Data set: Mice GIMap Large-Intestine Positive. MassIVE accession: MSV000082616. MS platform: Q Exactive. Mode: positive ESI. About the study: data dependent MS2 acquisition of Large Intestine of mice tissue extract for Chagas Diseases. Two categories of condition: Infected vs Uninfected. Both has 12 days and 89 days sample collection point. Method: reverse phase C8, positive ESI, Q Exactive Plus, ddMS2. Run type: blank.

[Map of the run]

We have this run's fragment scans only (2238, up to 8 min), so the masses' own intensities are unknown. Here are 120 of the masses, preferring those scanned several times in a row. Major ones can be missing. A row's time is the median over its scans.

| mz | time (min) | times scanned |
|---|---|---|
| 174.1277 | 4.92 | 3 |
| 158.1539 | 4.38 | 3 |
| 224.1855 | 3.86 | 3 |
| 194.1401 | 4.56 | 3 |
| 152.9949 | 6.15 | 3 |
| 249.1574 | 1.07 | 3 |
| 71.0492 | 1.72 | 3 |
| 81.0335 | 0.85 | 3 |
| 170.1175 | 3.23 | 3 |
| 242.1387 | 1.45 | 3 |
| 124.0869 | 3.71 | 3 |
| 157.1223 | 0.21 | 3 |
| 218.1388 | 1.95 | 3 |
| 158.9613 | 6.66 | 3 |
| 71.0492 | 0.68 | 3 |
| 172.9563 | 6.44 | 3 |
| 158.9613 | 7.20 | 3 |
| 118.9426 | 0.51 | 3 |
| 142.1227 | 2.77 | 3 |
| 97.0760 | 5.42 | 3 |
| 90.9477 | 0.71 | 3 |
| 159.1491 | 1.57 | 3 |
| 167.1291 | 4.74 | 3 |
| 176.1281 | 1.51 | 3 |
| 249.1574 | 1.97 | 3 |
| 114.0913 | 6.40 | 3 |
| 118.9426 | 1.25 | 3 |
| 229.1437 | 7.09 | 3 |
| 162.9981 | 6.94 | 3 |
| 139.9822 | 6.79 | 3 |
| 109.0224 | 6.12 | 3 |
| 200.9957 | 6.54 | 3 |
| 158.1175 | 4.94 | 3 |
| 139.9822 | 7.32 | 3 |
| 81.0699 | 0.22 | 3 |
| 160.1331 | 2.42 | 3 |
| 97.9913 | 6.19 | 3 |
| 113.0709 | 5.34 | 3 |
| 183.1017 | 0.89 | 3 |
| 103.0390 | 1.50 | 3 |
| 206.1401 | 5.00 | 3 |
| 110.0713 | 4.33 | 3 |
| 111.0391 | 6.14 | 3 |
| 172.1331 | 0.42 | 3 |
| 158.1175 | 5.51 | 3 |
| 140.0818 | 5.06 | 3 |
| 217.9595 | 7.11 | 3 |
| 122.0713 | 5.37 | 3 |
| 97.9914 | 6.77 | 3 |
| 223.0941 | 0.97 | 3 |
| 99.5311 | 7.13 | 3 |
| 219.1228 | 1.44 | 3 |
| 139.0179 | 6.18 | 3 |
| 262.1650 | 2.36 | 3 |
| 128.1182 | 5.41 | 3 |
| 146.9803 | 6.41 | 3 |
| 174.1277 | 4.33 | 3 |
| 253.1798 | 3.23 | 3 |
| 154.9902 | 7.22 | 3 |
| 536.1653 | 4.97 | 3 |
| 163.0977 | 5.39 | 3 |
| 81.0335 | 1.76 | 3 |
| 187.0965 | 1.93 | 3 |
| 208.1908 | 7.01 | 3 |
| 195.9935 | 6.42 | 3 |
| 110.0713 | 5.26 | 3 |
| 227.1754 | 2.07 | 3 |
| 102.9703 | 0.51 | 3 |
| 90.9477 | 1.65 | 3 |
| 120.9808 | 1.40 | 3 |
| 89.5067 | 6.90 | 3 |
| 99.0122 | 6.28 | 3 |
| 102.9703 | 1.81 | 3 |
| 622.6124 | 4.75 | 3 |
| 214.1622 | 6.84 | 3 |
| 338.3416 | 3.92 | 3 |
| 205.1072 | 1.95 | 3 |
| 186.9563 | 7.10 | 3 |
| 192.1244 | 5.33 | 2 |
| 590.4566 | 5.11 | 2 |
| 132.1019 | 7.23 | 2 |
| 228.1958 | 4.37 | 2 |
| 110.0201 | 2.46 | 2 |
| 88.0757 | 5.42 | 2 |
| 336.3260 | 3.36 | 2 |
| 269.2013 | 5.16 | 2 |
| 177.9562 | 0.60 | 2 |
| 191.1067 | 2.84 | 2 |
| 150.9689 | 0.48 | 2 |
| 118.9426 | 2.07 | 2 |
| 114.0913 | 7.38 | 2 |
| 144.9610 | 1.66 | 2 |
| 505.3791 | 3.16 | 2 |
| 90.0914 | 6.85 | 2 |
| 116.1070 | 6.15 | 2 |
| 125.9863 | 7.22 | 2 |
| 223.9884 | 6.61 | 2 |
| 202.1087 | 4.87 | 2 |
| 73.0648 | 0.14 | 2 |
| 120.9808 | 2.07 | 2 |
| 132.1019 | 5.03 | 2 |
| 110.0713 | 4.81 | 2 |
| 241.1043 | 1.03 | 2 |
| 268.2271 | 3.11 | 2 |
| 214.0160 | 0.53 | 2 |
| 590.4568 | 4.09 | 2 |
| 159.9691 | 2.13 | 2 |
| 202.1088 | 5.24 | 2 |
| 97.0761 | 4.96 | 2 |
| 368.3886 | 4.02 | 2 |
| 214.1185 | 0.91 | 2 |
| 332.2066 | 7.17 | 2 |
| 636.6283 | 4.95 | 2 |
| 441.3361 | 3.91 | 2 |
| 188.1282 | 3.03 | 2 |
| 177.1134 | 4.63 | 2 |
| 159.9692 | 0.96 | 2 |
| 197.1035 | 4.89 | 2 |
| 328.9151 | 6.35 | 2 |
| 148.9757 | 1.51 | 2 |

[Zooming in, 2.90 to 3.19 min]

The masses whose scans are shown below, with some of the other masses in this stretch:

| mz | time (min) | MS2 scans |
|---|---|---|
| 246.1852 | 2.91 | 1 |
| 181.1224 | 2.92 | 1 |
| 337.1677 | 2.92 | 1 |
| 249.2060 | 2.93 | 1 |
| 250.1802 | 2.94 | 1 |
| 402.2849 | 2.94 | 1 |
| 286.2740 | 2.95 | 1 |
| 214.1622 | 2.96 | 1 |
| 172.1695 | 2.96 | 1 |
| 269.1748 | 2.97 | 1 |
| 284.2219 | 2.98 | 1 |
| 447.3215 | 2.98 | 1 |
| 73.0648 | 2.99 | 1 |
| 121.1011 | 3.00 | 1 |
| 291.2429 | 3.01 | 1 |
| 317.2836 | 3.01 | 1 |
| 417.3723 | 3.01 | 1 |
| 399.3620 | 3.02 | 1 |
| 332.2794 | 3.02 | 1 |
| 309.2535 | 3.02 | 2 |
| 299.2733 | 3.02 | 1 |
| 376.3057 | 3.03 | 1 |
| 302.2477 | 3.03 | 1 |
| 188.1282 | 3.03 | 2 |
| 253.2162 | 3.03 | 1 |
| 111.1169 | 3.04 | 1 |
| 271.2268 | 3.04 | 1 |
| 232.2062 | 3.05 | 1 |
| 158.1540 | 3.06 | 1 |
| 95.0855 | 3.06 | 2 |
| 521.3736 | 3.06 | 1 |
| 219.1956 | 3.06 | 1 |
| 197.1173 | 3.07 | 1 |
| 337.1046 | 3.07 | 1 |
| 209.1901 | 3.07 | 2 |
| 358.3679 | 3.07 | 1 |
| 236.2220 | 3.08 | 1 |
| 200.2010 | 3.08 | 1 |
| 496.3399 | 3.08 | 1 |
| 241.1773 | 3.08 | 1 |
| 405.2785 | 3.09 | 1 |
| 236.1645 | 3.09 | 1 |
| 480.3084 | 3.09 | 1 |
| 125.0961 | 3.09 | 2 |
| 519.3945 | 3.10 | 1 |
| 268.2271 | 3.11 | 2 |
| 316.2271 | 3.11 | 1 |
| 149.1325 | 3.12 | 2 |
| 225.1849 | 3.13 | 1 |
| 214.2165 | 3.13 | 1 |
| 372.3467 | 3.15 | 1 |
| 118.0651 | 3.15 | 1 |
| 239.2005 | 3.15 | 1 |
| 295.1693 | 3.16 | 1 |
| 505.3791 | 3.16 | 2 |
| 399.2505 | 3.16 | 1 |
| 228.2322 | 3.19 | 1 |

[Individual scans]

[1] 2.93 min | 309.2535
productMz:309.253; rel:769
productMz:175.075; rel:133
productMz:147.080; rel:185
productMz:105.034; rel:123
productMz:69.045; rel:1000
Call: Ion formula probably C18H33N2O2+.
Peak formulas, by exact mass:
309.253 = C18H33N2O2+ (precursor)
147.080 = C10H11O+
105.034 = C7H5O+
69.045 = C3H5N2+

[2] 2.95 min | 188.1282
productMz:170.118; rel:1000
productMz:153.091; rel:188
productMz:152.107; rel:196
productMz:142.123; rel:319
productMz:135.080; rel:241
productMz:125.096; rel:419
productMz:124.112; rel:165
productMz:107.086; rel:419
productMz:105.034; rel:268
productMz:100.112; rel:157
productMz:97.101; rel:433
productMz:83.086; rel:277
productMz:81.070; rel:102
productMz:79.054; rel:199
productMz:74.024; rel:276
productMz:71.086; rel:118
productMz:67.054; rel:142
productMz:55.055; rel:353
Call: Ion C9H18NO3+, likely [M+H]+ of C9H17NO3; structure open. Likely class: Fatty Acyls.
Chance of each structure for C9H17NO3 [M+H]+:
9-amino-9-oxononanoic acid, NC(=O)CCCCCCCC(=O)O (0.47)
8-amino-7-oxononanoic acid, CC(N)C(=O)CCCCCC(=O)O (0.07)
8-amino-2-methyl-8-oxooctanoic acid, CC(CCCCCC(N)=O)C(=O)O (0.05)
not listed (0.41)
Peak formulas, by exact mass:
170.118 = C9H16NO2+ (H2O lost)
153.091 = C9H13O2+ (H2O + NH3 lost)
152.107 = C9H14NO+ (2 H2O lost)
142.123 = C8H16NO+ (CH2O2 lost)
135.080 = C9H11O+ (2 H2O + NH3 lost)
125.096 = C8H13O+ (CH5NO2 lost)
124.112 = C8H14N+ (CH2O2 + H2O lost)
107.086 = C8H11+
100.112 = C6H14N+ (C3H4O3 lost)
97.101 = C7H13+ (C2H5NO3 lost)
83.086 = C6H11+ (C3H7NO3 lost)
81.070 = C6H9+ (C3H9NO3 lost)
79.054 = C6H7+
74.024 = C2H4NO2+ (C7H14O lost)
71.086 = C5H11+ (C4H7NO3 lost)
67.054 = C5H7+ (C4H11NO3 lost)
55.055 = C4H7+ (C5H11NO3 lost)

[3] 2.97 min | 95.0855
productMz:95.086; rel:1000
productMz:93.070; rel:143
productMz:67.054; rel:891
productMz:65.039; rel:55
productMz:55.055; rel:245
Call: Ion formula C7H11+; adduct and structure open. Possibly formed in the source.
Peak formulas, by exact mass:
95.086 = C7H11+ (precursor)
67.054 = C5H7+ (C2H4 lost)
65.039 = C5H5+ (C2H6 lost)
55.055 = C4H7+ (C3H4 lost)

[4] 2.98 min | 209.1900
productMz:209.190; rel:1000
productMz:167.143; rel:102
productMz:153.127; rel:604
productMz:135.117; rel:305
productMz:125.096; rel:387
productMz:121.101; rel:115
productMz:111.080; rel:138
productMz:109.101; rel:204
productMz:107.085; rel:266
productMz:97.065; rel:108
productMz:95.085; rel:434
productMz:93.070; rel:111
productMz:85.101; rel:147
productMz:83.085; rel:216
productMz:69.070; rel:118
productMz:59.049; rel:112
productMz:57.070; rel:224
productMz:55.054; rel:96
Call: Ion formula C14H25O+; adduct and structure open.
Peak formulas, by exact mass:
209.190 = C14H25O+ (precursor)
167.143 = C11H19O+ (C3H6 lost)
153.127 = C10H17O+ (C4H8 lost)
135.117 = C10H15+ (C4H10O lost)
125.096 = C8H13O+ (C6H12 lost)
121.101 = C9H13+ (C5H12O lost)
111.080 = C7H11O+ (C7H14 lost)
109.101 = C8H13+ (C6H12O lost)
107.085 = C8H11+ (C6H14O lost)
97.065 = C6H9O+ (C8H16 lost)
95.085 = C7H11+ (C7H14O lost)
93.070 = C7H9+ (C7H16O lost)
85.101 = C6H13+ (C8H12O lost)
83.085 = C6H11+ (C8H14O lost)
69.070 = C5H9+ (C9H16O lost)
59.049 = C3H7O+ (C11H18 lost)
57.070 = C4H9+ (C10H16O lost)
55.054 = C4H7+ (C10H18O lost)

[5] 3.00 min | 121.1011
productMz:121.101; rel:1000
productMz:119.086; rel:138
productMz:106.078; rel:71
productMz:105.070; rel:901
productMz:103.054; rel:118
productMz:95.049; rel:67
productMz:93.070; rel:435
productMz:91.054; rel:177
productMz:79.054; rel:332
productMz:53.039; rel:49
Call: Ion formula C9H13+; adduct and structure open. Likely class: Benzene and substituted derivatives.
Peak formulas, by exact mass:
121.101 = C9H13+ (precursor)
105.070 = C8H9+ (CH4 lost)
93.070 = C7H9+ (C2H4 lost)
91.054 = C7H7+ (C2H6 lost)
79.054 = C6H7+ (C3H6 lost)
53.039 = C4H5+ (C5H8 lost)

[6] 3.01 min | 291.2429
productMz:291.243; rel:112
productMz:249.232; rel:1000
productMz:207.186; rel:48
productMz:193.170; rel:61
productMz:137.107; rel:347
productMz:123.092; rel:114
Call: Ion formula probably C18H31N2O+.
Peak formulas, by exact mass:
291.243 = C18H31N2O+ (precursor)
249.232 = C16H29N2+ (C2H2O lost)
207.186 = C13H23N2+ (C5H8O lost)
193.170 = C12H21N2+ (C6H10O lost)
137.107 = C8H13N2+ (C10H18O lost)
123.092 = C7H11N2+ (C11H20O lost)

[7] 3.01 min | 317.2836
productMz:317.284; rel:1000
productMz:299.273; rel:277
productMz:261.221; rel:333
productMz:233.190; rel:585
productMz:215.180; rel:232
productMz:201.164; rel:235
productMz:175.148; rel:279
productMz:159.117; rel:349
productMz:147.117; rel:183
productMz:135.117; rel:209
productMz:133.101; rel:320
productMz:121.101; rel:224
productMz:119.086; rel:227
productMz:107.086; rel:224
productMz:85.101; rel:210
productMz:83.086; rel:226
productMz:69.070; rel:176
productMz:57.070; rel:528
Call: Ion formula C22H37O+; adduct and structure open.
Peak formulas, by exact mass:
317.284 = C22H37O+ (precursor)
299.273 = C22H35+ (H2O lost)
261.221 = C18H29O+ (C4H8 lost)
233.190 = C16H25O+ (C6H12 lost)
215.180 = C16H23+ (C6H14O lost)
201.164 = C15H21+ (C7H16O lost)
175.148 = C13H19+ (C9H18O lost)
159.117 = C12H15+ (C10H22O lost)
147.117 = C11H15+ (C11H22O lost)
135.117 = C10H15+ (C12H22O lost)
133.101 = C10H13+ (C12H24O lost)
121.101 = C9H13+ (C13H24O lost)
119.086 = C9H11+ (C13H26O lost)
107.086 = C8H11+
85.101 = C6H13+
83.086 = C6H11+
69.070 = C5H9+
57.070 = C4H9+

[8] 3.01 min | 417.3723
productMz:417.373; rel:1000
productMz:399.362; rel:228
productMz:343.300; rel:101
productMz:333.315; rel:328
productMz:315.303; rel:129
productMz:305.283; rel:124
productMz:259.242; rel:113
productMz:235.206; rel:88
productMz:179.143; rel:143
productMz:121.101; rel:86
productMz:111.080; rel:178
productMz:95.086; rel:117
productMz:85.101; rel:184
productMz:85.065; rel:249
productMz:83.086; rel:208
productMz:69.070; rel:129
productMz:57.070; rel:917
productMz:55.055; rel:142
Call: Ion formula C28H49O2+; adduct and structure open.
Peak formulas, by exact mass:
417.373 = C28H49O2+ (precursor)
399.362 = C28H47O+ (H2O lost)
343.300 = C24H39O+ (C4H10O lost)
333.315 = C23H41O+ (C5H8O lost)
305.283 = C21H37O+ (C7H12O lost)
259.242 = C19H31+ (C9H18O2 lost)
235.206 = C16H27O+ (C12H22O lost)
179.143 = C12H19O+
121.101 = C9H13+
111.080 = C7H11O+
95.086 = C7H11+
85.101 = C6H13+
85.065 = C5H9O+
83.086 = C6H11+
69.070 = C5H9+
57.070 = C4H9+
55.055 = C4H7+

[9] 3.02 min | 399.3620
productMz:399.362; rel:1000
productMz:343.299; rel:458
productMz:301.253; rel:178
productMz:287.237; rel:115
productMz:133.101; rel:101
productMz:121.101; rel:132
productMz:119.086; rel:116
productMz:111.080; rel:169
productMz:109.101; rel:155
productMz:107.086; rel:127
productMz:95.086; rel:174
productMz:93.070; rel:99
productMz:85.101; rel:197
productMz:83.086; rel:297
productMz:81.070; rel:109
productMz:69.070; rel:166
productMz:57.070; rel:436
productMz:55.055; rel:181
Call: Ion formula C28H47O+; adduct and structure open. Likely class: Steroids and steroid derivatives.
Peak formulas, by exact mass:
399.362 = C28H47O+ (precursor)
343.299 = C24H39O+ (C4H8 lost)
301.253 = C21H33O+ (C7H14 lost)
287.237 = C20H31O+ (C8H16 lost)
133.101 = C10H13+
121.101 = C9H13+
119.086 = C9H11+
111.080 = C7H11O+
109.101 = C8H13+
107.086 = C8H11+
95.086 = C7H11+
93.070 = C7H9+
85.101 = C6H13+
83.086 = C6H11+
81.070 = C6H9+
69.070 = C5H9+
57.070 = C4H9+
55.055 = C4H7+

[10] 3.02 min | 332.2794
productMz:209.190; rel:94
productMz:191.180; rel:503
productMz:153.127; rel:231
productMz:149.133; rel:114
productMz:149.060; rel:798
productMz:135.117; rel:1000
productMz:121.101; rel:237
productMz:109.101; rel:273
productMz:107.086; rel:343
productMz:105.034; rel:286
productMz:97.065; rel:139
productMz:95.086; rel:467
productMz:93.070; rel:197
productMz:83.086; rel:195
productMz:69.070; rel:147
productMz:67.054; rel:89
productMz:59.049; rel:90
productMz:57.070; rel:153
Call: Ion C18H38NO4+, likely [M+NH4]+ of C18H34O4; structure open.
Chance of each structure for C18H34O4 [M+NH4]+:
CC(C)CC(C)(C#CC(C)(CC(C)C)OCCO)OCCO (0.19)
not listed (0.81)
Peak formulas, by exact mass:
153.127 = C10H17O+
149.133 = C11H17+
135.117 = C10H15+
121.101 = C9H13+
109.101 = C8H13+
107.086 = C8H11+
105.034 = C7H5O+
97.065 = C6H9O+
95.086 = C7H11+
93.070 = C7H9+
83.086 = C6H11+
69.070 = C5H9+
67.054 = C5H7+
59.049 = C3H7O+
57.070 = C4H9+

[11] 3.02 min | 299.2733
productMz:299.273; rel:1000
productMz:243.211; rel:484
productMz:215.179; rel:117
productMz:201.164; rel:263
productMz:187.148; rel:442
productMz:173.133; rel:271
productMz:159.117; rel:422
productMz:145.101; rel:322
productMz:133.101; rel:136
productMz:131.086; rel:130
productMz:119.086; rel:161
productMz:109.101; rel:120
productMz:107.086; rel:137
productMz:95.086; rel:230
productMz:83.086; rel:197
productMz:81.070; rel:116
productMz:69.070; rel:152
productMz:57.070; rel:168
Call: Ion formula C22H35+; adduct and structure open.
Peak formulas, by exact mass:
299.273 = C22H35+ (precursor)
243.211 = C18H27+ (C4H8 lost)
215.179 = C16H23+ (C6H12 lost)
201.164 = C15H21+ (C7H14 lost)
187.148 = C14H19+ (C8H16 lost)
173.133 = C13H17+ (C9H18 lost)
159.117 = C12H15+ (C10H20 lost)
145.101 = C11H13+ (C11H22 lost)
133.101 = C10H13+ (C12H22 lost)
131.086 = C10H11+ (C12H24 lost)
119.086 = C9H11+ (C13H24 lost)
109.101 = C8H13+ (C14H22 lost)
107.086 = C8H11+ (C14H24 lost)
95.086 = C7H11+
83.086 = C6H11+
81.070 = C6H9+
69.070 = C5H9+
57.070 = C4H9+

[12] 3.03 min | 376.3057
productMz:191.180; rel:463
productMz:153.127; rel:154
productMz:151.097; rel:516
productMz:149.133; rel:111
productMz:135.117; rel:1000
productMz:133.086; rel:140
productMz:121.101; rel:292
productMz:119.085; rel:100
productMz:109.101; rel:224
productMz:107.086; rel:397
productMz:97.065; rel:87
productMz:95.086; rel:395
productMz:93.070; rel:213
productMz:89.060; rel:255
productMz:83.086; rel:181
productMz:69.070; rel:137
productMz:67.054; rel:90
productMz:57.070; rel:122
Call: Ion C20H42NO5+, likely [M+NH4]+ of C20H38O5; structure open.
Peak formulas, by exact mass:
191.180 = C14H23+
153.127 = C10H17O+
151.097 = C6H15O4+
149.133 = C11H17+
135.117 = C10H15+
121.101 = C9H13+
119.085 = C9H11+
109.101 = C8H13+
107.086 = C8H11+
97.065 = C6H9O+
95.086 = C7H11+
93.070 = C7H9+
83.086 = C6H11+
69.070 = C5H9+
67.054 = C5H7+
57.070 = C4H9+

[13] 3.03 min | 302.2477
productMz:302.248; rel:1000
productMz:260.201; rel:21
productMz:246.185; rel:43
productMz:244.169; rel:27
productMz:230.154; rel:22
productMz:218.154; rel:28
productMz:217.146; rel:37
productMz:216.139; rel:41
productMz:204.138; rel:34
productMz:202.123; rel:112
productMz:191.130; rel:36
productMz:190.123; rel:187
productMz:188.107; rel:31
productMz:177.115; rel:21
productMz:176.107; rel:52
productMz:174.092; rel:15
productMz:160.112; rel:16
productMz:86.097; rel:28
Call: Ion formula C20H32NO+; adduct and structure open.
Peak formulas, by exact mass:
302.248 = C20H32NO+ (precursor)
260.201 = C17H26NO+ (C3H6 lost)
246.185 = C16H24NO+ (C4H8 lost)
244.169 = C16H22NO+ (C4H10 lost)
230.154 = C15H20NO+ (C5H12 lost)
218.154 = C14H20NO+ (C6H12 lost)
217.146 = C14H19NO+•
216.139 = C14H18NO+ (C6H14 lost)
204.138 = C13H18NO+ (C7H14 lost)
202.123 = C13H16NO+ (C7H16 lost)
191.130 = C12H17NO+•
190.123 = C12H16NO+ (C8H16 lost)
188.107 = C12H14NO+ (C8H18 lost)
176.107 = C11H14NO+ (C9H18 lost)
174.092 = C11H12NO+ (C9H20 lost)
160.112 = C11H14N+ (C9H18O lost)
86.097 = C5H12N+

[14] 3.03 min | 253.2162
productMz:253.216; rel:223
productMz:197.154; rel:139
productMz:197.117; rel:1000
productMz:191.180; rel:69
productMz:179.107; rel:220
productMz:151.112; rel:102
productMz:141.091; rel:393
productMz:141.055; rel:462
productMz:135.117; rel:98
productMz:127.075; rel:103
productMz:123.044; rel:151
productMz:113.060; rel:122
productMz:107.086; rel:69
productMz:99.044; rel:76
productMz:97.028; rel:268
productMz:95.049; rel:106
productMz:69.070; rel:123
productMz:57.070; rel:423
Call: Ion formula C16H29O2+; adduct and structure open.

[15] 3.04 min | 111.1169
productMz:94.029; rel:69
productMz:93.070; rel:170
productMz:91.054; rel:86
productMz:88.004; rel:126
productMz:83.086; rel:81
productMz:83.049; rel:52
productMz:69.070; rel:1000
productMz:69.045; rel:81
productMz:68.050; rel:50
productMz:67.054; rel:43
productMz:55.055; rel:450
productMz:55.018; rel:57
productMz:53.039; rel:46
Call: Ion formula C8H15+; adduct and structure open.
Peak formulas, by exact mass:
83.086 = C6H11+ (C2H4 lost)
69.070 = C5H9+ (C3H6 lost)
67.054 = C5H7+ (C3H8 lost)
55.055 = C4H7+ (C4H8 lost)
53.039 = C4H5+ (C4H10 lost)

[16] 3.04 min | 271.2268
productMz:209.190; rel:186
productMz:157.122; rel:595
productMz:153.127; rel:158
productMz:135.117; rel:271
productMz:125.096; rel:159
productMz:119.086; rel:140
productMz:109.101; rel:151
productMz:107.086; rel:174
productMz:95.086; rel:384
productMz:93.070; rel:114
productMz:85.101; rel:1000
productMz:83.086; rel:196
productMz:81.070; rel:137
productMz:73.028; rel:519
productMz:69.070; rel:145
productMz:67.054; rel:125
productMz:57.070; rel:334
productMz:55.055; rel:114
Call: Ion formula probably C16H31O3+.
Peak formulas, by exact mass:
209.190 = C14H25O+ (C2H6O2 lost)
157.122 = C9H17O2+ (C7H14O lost)
153.127 = C10H17O+ (C6H14O2 lost)
135.117 = C10H15+
125.096 = C8H13O+ (C8H18O2 lost)
119.086 = C9H11+
109.101 = C8H13+ (C8H18O3 lost)
107.086 = C8H11+
95.086 = C7H11+ (C9H20O3 lost)
93.070 = C7H9+
85.101 = C6H13+ (C10H18O3 lost)
83.086 = C6H11+ (C10H20O3 lost)
81.070 = C6H9+ (C10H22O3 lost)
73.028 = C3H5O2+ (C13H26O lost)
69.070 = C5H9+
67.054 = C5H7+
57.070 = C4H9+
55.055 = C4H7+

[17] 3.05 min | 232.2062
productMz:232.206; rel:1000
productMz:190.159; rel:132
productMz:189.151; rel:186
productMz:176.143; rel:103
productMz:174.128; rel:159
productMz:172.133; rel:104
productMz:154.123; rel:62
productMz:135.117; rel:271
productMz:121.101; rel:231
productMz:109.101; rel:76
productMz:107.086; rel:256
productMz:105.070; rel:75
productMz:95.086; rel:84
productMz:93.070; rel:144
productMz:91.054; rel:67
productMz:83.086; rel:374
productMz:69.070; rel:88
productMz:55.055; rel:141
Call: Ion formula probably C16H26N+.
Chance of each structure for C16H25N [M+H]+:
Axisonitrile 3 [C16H25N], [C-]#[N+]C1C(C(C)C)CCC(C)C12C=C(C)CC2 (0.15)
CC1=CC2(CC1)C(C)CCC(C(C)C)C2C#N (0.11)
[C-]#[N+]C1CCC(C)=CC2C(C(C)C)CCC12C (0.09)
not listed (0.65)
Peak formulas, by exact mass:
232.206 = C16H26N+ (precursor)
190.159 = C13H20N+ (C3H6 lost)
189.151 = C13H19N+•
176.143 = C12H18N+ (C4H8 lost)
174.128 = C12H16N+ (C4H10 lost)
135.117 = C10H15+ (C6H11N lost)
121.101 = C9H13+ (C7H13N lost)
109.101 = C8H13+ (C8H13N lost)
107.086 = C8H11+ (C8H15N lost)
105.070 = C8H9+ (C8H17N lost)
95.086 = C7H11+ (C9H15N lost)
93.070 = C7H9+ (C9H17N lost)
91.054 = C7H7+ (C9H19N lost)
83.086 = C6H11+ (C10H15N lost)
69.070 = C5H9+ (C11H17N lost)
55.055 = C4H7+ (C12H19N lost)

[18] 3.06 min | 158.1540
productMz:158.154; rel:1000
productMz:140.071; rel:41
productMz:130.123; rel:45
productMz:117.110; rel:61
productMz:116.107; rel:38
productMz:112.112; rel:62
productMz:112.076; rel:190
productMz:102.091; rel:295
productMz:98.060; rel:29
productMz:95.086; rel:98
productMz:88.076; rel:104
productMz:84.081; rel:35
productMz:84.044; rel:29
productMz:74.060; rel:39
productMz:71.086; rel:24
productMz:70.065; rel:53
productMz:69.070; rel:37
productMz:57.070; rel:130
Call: Ion C9H20NO+, likely [M+H]+ of C9H19NO; structure open. This scan alone may not settle the call.
Chance of each structure for C9H19NO [M+H]+:
N,N-dibutylformamide, CCCCN(C=O)CCCC (0.11)
N-(2-methylpropyl)pentanamide, CCCCC(=O)NCC(C)C (0.03)
not listed (0.86)
Peak formulas, by exact mass:
158.154 = C9H20NO+ (precursor)
130.123 = C7H16NO+ (C2H4 lost)
116.107 = C6H14NO+ (C3H6 lost)
112.112 = C7H14N+ (C2H6O lost)
102.091 = C5H12NO+ (C4H8 lost)
95.086 = C7H11+
88.076 = C4H10NO+ (C5H10 lost)
84.081 = C5H10N+ (C4H10O lost)
74.060 = C3H8NO+ (C6H12 lost)
71.086 = C5H11+ (C4H9NO lost)
70.065 = C4H8N+ (C5H12O lost)
69.070 = C5H9+ (C4H11NO lost)
57.070 = C4H9+ (C5H11NO lost)

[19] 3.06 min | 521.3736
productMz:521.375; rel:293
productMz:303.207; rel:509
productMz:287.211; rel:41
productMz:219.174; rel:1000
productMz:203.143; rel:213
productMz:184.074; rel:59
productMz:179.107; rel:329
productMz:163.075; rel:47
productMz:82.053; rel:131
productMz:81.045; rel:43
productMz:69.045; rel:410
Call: Candidate ion formulas, none certain: C33H49N2O3+ 0.67. Assuming C33H49N2O3+: peaks explained: 303.207 C18H27N2O2+, 287.211 C18H27N2O+, 219.174 C15H23O+, 203.143 C14H19O+, 179.107 C11H15O2+, 163.075 C10H11O2+, 81.045 C4H5N2+, 69.045 C3H5N2+. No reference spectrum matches.

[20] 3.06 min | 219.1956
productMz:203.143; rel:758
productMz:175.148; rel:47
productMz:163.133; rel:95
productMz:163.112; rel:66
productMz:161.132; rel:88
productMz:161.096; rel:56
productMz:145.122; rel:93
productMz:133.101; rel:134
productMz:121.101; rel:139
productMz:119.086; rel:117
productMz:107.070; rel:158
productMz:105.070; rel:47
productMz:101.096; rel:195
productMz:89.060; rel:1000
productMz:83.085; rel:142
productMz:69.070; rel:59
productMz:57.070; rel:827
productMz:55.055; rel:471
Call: Ion C12H27O3+, likely [M+H]+ of C12H26O3; structure open. Likely class: Organooxygen compounds.
Chance of each structure for C12H26O3 [M+H]+:
1-[2-(2-butoxyethoxy)ethoxy]butane, CCCCOCCOCCOCCCC (0.36)
not listed (0.64)
Peak formulas, by exact mass:
163.133 = C8H19O3+ (C4H8 lost)
145.122 = C8H17O2+ (C4H10O lost)
121.101 = C9H13+
107.070 = C4H11O3+ (C8H16 lost)
101.096 = C6H13O+ (C6H14O2 lost)
83.085 = C6H11+
69.070 = C5H9+
57.070 = C4H9+ (C8H18O3 lost)
55.055 = C4H7+

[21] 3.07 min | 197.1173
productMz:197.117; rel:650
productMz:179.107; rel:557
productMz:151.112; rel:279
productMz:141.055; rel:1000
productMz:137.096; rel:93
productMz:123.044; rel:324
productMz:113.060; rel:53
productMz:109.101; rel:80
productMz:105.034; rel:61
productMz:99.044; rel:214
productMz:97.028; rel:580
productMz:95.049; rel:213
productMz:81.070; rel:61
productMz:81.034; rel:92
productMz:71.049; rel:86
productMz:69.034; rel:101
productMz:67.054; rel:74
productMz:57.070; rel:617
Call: Ion formula C11H17O3+; adduct and structure open.
Peak formulas, by exact mass:
197.117 = C11H17O3+ (precursor)
179.107 = C11H15O2+ (H2O lost)
151.112 = C10H15O+ (CH2O2 lost)
141.055 = C7H9O3+ (C4H8 lost)
137.096 = C9H13O+ (C2H4O2 lost)
123.044 = C7H7O2+ (C4H10O lost)
113.060 = C6H9O2+ (C5H8O lost)
109.101 = C8H13+ (C3H4O3 lost)
105.034 = C7H5O+
99.044 = C5H7O2+ (C6H10O lost)
97.028 = C5H5O2+ (C6H12O lost)
95.049 = C6H7O+ (C5H10O2 lost)
81.070 = C6H9+ (C5H8O3 lost)
81.034 = C5H5O+ (C6H12O2 lost)
71.049 = C4H7O+ (C7H10O2 lost)
69.034 = C4H5O+ (C7H12O2 lost)
67.054 = C5H7+ (C6H10O3 lost)
57.070 = C4H9+ (C7H8O3 lost)

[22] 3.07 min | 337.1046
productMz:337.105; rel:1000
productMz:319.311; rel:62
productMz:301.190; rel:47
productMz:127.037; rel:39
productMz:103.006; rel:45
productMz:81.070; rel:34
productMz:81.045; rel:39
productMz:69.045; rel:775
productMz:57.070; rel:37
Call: Ion formula probably C18H18NaO5+. The call may need more than this one scan.

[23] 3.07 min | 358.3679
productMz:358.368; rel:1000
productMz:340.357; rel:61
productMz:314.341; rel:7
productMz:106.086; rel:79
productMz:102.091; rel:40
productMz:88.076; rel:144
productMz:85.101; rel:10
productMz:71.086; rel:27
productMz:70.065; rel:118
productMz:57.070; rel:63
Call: Ion formula C22H48NO2+; adduct and structure open.
Peak formulas, by exact mass:
358.368 = C22H48NO2+ (precursor)
340.357 = C22H46NO+ (H2O lost)
314.341 = C20H44NO+ (C2H4O lost)
85.101 = C6H13+
71.086 = C5H11+
57.070 = C4H9+

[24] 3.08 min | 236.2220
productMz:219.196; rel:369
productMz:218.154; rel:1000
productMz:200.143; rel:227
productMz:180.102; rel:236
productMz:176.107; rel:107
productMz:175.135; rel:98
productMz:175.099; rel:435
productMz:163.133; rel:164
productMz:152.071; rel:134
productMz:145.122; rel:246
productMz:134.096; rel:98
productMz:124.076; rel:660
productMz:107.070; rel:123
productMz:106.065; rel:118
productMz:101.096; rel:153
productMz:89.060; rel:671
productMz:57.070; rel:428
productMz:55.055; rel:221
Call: Appears at about the same time as scan 20, and together they fit one molecule, C12H26O3, as [M+H]+ there and [M+NH4]+ here. That would make the ion C12H30NO3+.

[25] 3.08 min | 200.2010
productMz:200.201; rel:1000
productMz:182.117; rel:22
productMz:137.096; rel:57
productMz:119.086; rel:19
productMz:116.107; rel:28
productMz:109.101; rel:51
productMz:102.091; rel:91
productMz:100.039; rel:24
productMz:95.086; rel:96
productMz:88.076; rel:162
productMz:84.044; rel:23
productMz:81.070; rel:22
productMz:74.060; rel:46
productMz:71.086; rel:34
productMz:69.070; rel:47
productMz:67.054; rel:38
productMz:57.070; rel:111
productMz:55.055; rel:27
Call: [M+H]+ of C12H25NO; probably Dodecanamide, CCCCCCCCCCCC(N)=O or a near isomer. Likely class: Fatty Acyls.
Peak formulas, by exact mass:
200.201 = C12H26NO+ (precursor)
116.107 = C6H14NO+ (C6H12 lost)
109.101 = C8H13+
102.091 = C5H12NO+ (C7H14 lost)
95.086 = C7H11+
88.076 = C4H10NO+ (C8H16 lost)
81.070 = C6H9+
74.060 = C3H8NO+ (C9H18 lost)
71.086 = C5H11+ (C7H15NO lost)
69.070 = C5H9+ (C7H17NO lost)
67.054 = C5H7+
57.070 = C4H9+ (C8H17NO lost)
55.055 = C4H7+ (C8H19NO lost)

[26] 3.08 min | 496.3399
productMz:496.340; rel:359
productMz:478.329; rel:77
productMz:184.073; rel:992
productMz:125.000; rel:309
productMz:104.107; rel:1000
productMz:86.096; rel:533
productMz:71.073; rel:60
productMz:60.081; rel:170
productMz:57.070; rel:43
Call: Level 3: LPC 16:0 | C24H50NO7P | [M+H]+.
Peak formulas, by exact mass:
496.340 = C24H51NO7P+ (precursor)
478.329 = C24H49NO6P+ (H2O lost)
184.073 = C5H15NO4P+
125.000 = C2H6O4P+
104.107 = C5H14NO+
86.096 = C5H12N+
60.081 = C3H10N+
57.070 = C4H9+

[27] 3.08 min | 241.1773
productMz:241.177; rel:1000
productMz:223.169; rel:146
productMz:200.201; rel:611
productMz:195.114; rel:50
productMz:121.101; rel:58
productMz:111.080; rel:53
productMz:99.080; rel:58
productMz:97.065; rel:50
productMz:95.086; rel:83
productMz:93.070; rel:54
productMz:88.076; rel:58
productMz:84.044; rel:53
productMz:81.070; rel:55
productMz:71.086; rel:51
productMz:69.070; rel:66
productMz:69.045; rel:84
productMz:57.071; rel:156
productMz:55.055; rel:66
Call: Comes out with scan 20, and together they fit one molecule, C12H26O3, as [M+H]+ there and [M+Na]+ here. The ion is then C12H26NaO3+.

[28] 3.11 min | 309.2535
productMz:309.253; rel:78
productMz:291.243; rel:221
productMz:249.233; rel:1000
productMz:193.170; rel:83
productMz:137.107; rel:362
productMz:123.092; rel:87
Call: Ion formula C18H33N2O2+; adduct and structure open.
Peak formulas, by exact mass:
309.253 = C18H33N2O2+ (precursor)
291.243 = C18H31N2O+ (H2O lost)
249.233 = C16H29N2+ (C2H4O2 lost)
193.170 = C12H21N2+ (C6H12O2 lost)
137.107 = C8H13N2+ (C10H20O2 lost)
123.092 = C7H11N2+ (C11H22O2 lost)

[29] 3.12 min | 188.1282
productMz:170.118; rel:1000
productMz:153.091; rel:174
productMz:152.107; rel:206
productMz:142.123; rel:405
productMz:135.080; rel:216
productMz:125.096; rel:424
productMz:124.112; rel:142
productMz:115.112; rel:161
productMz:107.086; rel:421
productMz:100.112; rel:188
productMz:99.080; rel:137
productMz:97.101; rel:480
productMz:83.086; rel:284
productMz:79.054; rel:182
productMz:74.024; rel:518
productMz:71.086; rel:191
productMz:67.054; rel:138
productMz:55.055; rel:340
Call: Ion C9H18NO3+, likely [M+H]+ of C9H17NO3; structure open. Likely class: Fatty Acyls.
Chance of each structure for C9H17NO3 [M+H]+:
9-amino-9-oxononanoic acid, NC(=O)CCCCCCCC(=O)O (0.47)
8-amino-7-oxononanoic acid, CC(N)C(=O)CCCCCC(=O)O (0.07)
8-amino-2-methyl-8-oxooctanoic acid, CC(CCCCCC(N)=O)C(=O)O (0.05)
not listed (0.41)
Peak formulas, by exact mass:
170.118 = C9H16NO2+ (H2O lost)
153.091 = C9H13O2+ (H2O + NH3 lost)
152.107 = C9H14NO+ (2 H2O lost)
142.123 = C8H16NO+ (CH2O2 lost)
135.080 = C9H11O+ (2 H2O + NH3 lost)
125.096 = C8H13O+ (CH5NO2 lost)
124.112 = C8H14N+ (CH2O2 + H2O lost)
115.112 = C7H15O+ (C2H3NO2 lost)
107.086 = C8H11+
100.112 = C6H14N+ (C3H4O3 lost)
99.080 = C6H11O+ (C3H7NO2 lost)
97.101 = C7H13+ (C2H5NO3 lost)
83.086 = C6H11+ (C3H7NO3 lost)
79.054 = C6H7+
74.024 = C2H4NO2+ (C7H14O lost)
71.086 = C5H11+ (C4H7NO3 lost)
67.054 = C5H7+ (C4H11NO3 lost)
55.055 = C4H7+ (C5H11NO3 lost)

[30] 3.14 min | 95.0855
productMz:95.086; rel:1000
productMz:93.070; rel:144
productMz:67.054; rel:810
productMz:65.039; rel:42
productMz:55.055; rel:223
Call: Ion formula C7H11+; adduct and structure open.
Peak formulas, by exact mass:
95.086 = C7H11+ (precursor)
67.054 = C5H7+ (C2H4 lost)
65.039 = C5H5+ (C2H6 lost)
55.055 = C4H7+ (C3H4 lost)

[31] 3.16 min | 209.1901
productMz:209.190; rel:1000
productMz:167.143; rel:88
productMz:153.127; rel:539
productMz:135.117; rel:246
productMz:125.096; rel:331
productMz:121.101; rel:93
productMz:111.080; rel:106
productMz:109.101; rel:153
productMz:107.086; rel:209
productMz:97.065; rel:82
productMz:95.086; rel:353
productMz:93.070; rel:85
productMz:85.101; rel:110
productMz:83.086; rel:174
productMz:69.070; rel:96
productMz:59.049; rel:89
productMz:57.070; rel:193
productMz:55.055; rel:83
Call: Ion formula C14H25O+; adduct and structure open.
Peak formulas, by exact mass:
209.190 = C14H25O+ (precursor)
167.143 = C11H19O+ (C3H6 lost)
153.127 = C10H17O+ (C4H8 lost)
135.117 = C10H15+ (C4H10O lost)
125.096 = C8H13O+ (C6H12 lost)
121.101 = C9H13+ (C5H12O lost)
111.080 = C7H11O+ (C7H14 lost)
109.101 = C8H13+ (C6H12O lost)
107.086 = C8H11+ (C6H14O lost)
97.065 = C6H9O+ (C8H16 lost)
95.086 = C7H11+ (C7H14O lost)
93.070 = C7H9+ (C7H16O lost)
85.101 = C6H13+ (C8H12O lost)
83.086 = C6H11+ (C8H14O lost)
69.070 = C5H9+ (C9H16O lost)
59.049 = C3H7O+ (C11H18 lost)
57.070 = C4H9+ (C10H16O lost)
55.055 = C4H7+ (C10H18O lost)

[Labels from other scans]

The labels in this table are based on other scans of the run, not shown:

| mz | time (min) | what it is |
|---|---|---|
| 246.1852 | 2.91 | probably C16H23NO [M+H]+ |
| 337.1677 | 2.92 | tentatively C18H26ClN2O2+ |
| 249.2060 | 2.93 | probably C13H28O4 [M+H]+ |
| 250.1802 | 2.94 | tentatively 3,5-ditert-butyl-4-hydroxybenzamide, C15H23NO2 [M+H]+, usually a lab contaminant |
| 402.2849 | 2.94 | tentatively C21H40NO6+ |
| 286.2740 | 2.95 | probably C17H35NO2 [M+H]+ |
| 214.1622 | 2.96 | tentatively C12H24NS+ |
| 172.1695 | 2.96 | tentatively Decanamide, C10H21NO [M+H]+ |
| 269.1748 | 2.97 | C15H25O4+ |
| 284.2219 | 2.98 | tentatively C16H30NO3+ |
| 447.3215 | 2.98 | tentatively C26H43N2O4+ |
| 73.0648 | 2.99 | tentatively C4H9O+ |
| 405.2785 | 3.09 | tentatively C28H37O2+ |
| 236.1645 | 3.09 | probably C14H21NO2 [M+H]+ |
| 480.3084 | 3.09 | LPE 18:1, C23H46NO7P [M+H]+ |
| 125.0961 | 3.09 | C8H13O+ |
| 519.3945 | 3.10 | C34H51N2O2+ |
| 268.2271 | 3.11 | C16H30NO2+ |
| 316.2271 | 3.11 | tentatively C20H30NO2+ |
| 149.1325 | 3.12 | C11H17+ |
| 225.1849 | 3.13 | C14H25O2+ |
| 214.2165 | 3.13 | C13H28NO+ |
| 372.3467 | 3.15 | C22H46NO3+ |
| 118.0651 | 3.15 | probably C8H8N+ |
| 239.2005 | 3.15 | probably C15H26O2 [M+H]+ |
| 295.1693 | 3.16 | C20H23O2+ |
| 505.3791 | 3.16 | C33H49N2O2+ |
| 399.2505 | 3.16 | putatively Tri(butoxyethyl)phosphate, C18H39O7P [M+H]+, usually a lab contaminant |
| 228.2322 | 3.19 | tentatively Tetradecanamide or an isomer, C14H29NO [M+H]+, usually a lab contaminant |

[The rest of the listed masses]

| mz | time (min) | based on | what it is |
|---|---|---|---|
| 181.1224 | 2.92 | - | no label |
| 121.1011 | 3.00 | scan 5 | C9H13+ |
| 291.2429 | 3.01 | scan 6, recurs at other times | tentatively C18H31N2O+ (perhaps background, or a peak's tail) |
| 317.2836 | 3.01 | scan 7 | C22H37O+ |
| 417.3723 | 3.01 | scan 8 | C28H49O2+ |
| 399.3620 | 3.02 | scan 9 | C28H47O+ |
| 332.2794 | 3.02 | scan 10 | probably C18H34O4 [M+NH4]+ |
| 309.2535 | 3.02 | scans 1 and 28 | tentatively C18H33N2O2+ |
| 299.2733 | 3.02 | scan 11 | C22H35+ |
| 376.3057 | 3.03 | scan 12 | probably C20H38O5 [M+NH4]+ |
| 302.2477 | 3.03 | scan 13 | C20H32NO+ |
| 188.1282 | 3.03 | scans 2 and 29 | probably C9H17NO3 [M+H]+ |
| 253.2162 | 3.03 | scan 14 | probably C16H29O2+ |
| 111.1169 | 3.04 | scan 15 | C8H15+ |
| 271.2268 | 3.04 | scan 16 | tentatively C16H31O3+ |
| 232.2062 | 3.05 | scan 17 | tentatively C16H26N+ |
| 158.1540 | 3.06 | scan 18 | probably C9H19NO [M+H]+ |
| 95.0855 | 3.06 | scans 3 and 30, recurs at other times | C7H11+ (perhaps background, or a peak's tail) |
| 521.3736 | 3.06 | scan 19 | no label |
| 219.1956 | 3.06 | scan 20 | probably C12H26O3 [M+H]+ |
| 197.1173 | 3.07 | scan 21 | C11H17O3+ |
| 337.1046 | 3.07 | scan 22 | tentatively C18H18NaO5+ |
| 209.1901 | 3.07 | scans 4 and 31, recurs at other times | C14H25O+ (perhaps background, or a peak's tail) |
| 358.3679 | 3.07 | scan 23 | C22H48NO2+ |
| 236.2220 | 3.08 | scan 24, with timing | probably [M+NH4]+ of the molecule that gives 219.1956 (C12H26O3) |
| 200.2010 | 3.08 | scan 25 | likely Dodecanamide or an isomer, C12H25NO [M+H]+, usually a lab contaminant |
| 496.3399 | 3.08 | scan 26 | LPC 16:0, C24H50NO7P [M+H]+ |
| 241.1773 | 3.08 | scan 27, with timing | probably [M+Na]+ of the molecule that gives 219.1956 (C12H26O3) |

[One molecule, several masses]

- At 3.06 min, 3 masses probably come from one molecule, C12H26O3: 219.1956 [M+H]+, 241.1773 [M+Na]+ and 236.2220 [M+NH4]+.